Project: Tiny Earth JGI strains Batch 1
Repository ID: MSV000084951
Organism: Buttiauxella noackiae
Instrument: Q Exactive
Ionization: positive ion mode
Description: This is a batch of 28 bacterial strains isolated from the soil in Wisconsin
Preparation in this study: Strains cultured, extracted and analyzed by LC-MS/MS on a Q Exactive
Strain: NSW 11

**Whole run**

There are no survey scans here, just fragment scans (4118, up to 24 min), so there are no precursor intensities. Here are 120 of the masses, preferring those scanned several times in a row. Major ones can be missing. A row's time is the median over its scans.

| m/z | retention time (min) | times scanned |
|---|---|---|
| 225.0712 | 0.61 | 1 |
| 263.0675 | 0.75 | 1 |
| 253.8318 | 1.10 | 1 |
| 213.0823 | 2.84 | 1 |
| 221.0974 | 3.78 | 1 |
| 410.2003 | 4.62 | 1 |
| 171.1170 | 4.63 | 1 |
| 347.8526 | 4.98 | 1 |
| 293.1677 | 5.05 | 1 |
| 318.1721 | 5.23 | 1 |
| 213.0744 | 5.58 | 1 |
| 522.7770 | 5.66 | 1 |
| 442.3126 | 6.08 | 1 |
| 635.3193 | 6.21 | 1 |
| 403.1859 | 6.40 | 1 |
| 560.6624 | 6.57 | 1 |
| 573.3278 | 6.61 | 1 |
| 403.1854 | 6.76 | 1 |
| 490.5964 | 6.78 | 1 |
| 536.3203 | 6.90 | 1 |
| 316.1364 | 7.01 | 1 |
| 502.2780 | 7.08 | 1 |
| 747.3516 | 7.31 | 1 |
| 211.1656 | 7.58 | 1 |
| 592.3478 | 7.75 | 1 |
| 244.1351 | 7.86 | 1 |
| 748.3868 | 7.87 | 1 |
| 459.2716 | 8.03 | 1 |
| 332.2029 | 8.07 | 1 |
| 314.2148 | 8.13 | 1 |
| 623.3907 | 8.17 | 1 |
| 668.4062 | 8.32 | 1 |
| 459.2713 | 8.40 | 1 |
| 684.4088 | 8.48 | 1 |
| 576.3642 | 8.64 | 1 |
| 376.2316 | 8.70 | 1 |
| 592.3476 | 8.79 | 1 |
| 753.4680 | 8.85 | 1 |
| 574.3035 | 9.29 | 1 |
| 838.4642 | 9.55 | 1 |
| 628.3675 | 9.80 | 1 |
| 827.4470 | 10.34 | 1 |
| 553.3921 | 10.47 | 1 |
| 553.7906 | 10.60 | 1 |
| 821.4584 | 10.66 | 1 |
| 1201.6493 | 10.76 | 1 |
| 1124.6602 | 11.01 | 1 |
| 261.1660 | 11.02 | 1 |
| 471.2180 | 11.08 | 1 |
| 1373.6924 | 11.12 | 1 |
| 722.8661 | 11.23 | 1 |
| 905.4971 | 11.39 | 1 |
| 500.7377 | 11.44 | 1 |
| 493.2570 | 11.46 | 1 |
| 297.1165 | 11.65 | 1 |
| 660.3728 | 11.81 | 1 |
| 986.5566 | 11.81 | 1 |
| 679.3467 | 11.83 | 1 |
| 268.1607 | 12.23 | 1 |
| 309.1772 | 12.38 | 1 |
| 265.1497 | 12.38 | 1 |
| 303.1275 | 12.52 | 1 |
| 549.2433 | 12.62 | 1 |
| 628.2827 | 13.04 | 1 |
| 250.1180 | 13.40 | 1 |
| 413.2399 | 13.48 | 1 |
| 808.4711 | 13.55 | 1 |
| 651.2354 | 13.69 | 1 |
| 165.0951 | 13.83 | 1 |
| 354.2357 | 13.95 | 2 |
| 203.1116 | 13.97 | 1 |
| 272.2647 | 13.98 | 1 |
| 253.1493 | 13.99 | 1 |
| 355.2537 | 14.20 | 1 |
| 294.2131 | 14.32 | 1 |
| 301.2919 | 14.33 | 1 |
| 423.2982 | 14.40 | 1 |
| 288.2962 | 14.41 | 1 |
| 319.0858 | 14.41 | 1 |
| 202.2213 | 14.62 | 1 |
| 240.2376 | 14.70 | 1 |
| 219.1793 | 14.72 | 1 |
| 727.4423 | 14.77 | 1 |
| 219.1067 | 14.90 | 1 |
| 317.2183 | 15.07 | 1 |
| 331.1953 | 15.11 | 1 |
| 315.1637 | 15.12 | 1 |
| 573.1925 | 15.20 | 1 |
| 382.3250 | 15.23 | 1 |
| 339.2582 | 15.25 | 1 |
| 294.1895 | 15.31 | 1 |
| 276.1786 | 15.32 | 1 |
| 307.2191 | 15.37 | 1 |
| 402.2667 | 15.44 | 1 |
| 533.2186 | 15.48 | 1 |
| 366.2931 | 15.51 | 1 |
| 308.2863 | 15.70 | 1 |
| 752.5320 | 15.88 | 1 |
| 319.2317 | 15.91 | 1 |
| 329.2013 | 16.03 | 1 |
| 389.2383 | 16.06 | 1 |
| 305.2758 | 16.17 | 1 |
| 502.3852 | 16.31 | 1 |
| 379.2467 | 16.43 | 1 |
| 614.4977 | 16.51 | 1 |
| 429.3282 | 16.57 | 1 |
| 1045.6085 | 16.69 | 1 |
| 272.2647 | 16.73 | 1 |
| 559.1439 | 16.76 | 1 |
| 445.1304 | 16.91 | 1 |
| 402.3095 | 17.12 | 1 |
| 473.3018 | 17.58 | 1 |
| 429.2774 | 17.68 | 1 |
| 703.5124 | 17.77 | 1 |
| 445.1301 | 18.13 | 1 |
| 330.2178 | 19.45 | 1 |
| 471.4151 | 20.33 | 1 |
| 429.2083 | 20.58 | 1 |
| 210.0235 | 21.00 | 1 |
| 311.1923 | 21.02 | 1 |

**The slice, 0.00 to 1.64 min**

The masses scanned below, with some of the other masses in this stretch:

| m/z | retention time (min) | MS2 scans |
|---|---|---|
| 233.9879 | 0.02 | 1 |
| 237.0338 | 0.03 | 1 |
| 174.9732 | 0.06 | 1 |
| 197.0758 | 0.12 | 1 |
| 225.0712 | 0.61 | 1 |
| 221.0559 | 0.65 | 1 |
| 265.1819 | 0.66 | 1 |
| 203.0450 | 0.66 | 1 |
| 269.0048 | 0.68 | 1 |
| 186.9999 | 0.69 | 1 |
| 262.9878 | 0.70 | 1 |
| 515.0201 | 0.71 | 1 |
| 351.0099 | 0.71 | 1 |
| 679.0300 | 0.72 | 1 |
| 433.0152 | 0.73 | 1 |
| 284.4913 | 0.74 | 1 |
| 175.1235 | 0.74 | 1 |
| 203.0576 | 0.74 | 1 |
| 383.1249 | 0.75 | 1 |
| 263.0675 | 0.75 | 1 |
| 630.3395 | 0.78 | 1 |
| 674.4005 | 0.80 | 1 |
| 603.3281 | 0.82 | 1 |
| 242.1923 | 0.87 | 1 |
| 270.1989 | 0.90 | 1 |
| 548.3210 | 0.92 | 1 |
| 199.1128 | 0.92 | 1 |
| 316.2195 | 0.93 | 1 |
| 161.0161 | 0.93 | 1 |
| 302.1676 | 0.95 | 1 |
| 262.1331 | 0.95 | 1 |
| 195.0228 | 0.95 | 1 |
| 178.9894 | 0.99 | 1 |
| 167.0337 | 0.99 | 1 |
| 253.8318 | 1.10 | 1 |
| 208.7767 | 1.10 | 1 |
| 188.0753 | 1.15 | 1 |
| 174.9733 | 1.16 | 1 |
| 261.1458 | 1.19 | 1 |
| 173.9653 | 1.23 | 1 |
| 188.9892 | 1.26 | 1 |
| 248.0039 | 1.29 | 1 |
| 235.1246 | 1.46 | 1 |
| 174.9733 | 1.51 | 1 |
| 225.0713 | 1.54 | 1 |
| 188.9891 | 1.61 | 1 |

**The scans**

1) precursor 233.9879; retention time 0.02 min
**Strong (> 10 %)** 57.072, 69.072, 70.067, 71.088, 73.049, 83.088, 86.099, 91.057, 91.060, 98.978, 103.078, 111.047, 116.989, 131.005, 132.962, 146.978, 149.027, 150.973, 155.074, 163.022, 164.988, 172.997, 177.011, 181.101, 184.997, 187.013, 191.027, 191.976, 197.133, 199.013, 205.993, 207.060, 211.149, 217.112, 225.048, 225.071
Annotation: Precursor loses CO to 205.993.

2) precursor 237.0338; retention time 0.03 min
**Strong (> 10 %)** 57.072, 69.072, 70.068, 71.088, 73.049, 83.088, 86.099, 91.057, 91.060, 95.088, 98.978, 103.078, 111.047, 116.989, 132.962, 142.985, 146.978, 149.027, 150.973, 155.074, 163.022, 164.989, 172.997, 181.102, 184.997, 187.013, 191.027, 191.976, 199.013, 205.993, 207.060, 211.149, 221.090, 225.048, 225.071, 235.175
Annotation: Precursor loses CH5N to 205.993, C2H7N to 191.976, CH2O2 to 191.027.

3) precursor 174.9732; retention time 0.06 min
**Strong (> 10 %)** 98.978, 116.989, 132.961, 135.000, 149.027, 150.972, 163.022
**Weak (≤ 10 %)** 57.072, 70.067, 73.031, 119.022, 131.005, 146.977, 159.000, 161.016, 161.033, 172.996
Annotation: Probably not a sample metabolite as such: chromium adduct ion, CrC3H8N2OCl+. Estimated probability 0.51.

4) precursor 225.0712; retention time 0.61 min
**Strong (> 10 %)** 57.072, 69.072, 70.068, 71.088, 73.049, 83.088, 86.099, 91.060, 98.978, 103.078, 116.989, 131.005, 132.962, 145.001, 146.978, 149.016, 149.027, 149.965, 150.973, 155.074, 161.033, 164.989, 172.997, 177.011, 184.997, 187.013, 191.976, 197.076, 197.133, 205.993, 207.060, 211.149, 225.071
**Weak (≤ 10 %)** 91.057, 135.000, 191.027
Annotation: Precursor loses H2O to 207.060, CO to 197.076.

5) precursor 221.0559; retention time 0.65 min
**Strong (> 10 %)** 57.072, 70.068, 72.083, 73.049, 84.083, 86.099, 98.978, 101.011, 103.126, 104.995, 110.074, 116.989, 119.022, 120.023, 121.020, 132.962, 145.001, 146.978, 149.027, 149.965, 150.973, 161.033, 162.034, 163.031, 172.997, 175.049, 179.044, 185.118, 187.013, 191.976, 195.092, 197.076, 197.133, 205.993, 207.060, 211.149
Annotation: Precursor loses C2H2O to 179.044, CH2O2 to 175.049.

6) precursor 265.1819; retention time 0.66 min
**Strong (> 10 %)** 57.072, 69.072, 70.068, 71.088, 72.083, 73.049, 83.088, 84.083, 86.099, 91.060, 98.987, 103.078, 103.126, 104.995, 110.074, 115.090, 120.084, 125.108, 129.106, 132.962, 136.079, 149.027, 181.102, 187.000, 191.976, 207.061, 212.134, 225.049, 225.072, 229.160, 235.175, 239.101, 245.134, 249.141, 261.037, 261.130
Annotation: No confident match or formula.

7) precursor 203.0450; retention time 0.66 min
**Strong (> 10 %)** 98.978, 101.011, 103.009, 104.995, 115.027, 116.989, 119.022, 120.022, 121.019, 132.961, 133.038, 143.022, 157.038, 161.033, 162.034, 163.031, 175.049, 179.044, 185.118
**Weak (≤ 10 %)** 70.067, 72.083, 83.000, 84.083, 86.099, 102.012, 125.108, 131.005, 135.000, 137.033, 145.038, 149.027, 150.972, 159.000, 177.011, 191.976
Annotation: Precursor loses CO to 175.049.

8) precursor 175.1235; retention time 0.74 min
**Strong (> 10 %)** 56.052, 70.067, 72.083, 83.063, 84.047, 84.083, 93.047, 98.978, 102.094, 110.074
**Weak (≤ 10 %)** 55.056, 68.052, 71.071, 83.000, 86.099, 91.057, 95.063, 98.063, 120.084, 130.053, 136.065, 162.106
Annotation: Ion formula probably C11H15N2+. Much of the strong signal is not assigned to this ion.

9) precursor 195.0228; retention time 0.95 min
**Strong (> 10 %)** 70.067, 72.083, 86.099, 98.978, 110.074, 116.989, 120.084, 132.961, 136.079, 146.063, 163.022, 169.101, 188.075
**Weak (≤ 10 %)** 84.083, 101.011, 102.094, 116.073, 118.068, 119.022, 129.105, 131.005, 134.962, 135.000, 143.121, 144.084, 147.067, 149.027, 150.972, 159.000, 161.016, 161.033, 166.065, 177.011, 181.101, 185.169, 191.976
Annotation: Ion formula probably C8H7N2O2S+. Much of the strong signal is not assigned to this ion.

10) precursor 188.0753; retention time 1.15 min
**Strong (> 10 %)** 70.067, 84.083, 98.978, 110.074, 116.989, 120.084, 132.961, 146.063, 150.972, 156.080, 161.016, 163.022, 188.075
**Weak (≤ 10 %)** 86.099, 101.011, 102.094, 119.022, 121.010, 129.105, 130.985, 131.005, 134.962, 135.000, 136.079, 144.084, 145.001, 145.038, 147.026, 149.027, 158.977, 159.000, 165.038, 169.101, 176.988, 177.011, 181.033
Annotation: Ion formula probably C8H14NO2S+. Estimated probability 0.70.
Peak formulas, by exact mass: 188.075 C8H14NO2S+ precursor | 146.063 C6H12NOS+ (loss of C2H2O) | 144.084 C7H14NS+ (loss of CO2) | 121.010 C7H5S+ | 98.978 C3HNOS+•

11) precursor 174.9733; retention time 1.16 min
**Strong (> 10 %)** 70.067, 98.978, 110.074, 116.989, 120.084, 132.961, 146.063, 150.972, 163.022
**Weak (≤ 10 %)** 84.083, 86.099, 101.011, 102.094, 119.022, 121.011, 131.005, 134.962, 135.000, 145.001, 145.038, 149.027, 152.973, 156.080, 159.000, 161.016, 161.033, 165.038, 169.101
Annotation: Probably not a sample metabolite as such: chromium adduct ion, CrC3H8N2OCl+. Estimated probability 0.51.

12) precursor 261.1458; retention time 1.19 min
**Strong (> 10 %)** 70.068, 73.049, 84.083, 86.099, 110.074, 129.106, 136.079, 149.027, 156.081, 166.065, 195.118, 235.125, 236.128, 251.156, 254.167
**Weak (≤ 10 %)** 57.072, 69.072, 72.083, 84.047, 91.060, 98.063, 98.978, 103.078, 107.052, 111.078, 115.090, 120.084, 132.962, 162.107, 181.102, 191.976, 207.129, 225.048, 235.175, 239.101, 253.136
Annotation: Ion formula C11H21N2O5+; adduct and structure open. This scan alone may not settle the call. Much of the strong signal is not assigned to this ion.

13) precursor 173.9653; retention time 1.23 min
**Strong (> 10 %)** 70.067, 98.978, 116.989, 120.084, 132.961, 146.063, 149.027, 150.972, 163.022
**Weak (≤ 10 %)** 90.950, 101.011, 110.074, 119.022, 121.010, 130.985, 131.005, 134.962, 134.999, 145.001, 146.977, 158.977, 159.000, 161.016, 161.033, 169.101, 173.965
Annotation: Probably not a sample metabolite as such: chromium adduct ion, CrC3H7N2OCl+. Estimated probability 0.51.

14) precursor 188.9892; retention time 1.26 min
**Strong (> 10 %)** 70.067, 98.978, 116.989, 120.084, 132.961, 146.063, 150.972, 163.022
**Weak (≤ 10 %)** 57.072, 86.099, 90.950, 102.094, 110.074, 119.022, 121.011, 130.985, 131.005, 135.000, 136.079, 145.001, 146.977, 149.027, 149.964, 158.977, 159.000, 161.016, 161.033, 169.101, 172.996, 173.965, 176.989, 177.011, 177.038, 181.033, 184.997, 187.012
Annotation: Probably not a sample metabolite as such: chromium adduct ion, CrC4H10N2OCl+. Estimated probability 0.67.

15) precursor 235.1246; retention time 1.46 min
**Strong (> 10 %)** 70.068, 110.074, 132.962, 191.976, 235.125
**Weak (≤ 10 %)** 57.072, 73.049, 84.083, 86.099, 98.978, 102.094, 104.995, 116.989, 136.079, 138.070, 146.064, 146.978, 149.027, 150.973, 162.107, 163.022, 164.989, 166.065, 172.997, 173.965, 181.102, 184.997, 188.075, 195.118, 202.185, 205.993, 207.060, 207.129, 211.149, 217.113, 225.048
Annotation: Precursor loses H2O to 217.113, CO to 207.129.

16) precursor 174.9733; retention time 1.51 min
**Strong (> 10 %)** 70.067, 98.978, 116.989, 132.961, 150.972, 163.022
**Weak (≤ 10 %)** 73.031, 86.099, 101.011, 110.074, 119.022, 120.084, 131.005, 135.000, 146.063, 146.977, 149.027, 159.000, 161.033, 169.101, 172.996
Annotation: Probably not a sample metabolite as such: chromium adduct ion, CrC3H8N2OCl+. Estimated probability 0.51.

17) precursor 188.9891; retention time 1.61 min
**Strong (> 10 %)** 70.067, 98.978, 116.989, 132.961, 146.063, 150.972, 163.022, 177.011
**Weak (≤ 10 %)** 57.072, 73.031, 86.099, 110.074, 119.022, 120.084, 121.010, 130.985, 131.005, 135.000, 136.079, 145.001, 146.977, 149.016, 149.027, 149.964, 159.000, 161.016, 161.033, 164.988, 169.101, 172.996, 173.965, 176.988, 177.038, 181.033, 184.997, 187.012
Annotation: Probably not a sample metabolite as such: chromium adduct ion, CrC4H10N2OCl+. Estimated probability 0.67.

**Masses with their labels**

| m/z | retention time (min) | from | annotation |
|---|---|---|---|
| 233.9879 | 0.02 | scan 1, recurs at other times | unlabelled (perhaps background, or a peak's tail) |
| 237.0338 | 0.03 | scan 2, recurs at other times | unlabelled (perhaps background, or a peak's tail) |
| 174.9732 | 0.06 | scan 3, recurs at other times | probably a chromium adduct ion (perhaps background, or a peak's tail) |
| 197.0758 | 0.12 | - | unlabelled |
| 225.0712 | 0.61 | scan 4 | unlabelled |
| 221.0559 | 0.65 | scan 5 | unlabelled |
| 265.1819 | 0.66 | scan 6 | unlabelled |
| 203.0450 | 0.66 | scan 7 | unlabelled |
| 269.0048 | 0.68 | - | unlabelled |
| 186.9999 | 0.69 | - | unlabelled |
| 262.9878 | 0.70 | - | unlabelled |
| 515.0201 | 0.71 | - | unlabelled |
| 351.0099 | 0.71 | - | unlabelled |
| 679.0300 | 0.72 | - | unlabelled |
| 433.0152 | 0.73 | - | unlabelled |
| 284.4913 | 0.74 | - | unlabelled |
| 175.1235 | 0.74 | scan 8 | tentatively C11H15N2+ (the spectrum may be mixed) |
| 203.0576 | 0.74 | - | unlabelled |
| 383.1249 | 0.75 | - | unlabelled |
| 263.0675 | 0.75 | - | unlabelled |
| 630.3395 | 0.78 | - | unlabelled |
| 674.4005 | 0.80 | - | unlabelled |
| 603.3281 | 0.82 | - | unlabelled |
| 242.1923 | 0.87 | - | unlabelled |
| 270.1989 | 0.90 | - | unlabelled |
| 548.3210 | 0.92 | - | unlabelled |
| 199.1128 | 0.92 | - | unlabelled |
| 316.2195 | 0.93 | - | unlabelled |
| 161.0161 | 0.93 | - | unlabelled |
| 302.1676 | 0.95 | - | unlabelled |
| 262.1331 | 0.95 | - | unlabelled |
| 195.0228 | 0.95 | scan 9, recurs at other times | tentatively C8H7N2O2S+ (the spectrum may be mixed) (perhaps background, or a peak's tail) |
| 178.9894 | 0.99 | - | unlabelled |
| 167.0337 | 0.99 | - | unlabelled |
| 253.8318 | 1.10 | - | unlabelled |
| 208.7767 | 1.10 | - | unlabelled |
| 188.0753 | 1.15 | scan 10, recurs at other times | tentatively C8H14NO2S+ (perhaps background, or a peak's tail) |
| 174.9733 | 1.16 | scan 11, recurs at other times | probably a chromium adduct ion (perhaps background, or a peak's tail) |
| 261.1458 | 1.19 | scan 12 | probably C11H21N2O5+ (the spectrum may be mixed) |
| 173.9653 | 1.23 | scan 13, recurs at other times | probably a chromium adduct ion (perhaps background, or a peak's tail) |
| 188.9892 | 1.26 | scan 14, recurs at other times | probably a chromium adduct ion (perhaps background, or a peak's tail) |
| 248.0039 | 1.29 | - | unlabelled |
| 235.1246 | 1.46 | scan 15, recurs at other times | unlabelled (perhaps background, or a peak's tail) |
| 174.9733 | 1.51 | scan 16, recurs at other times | probably a chromium adduct ion (perhaps background, or a peak's tail) |
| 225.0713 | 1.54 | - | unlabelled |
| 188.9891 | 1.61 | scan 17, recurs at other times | probably a chromium adduct ion (perhaps background, or a peak's tail) |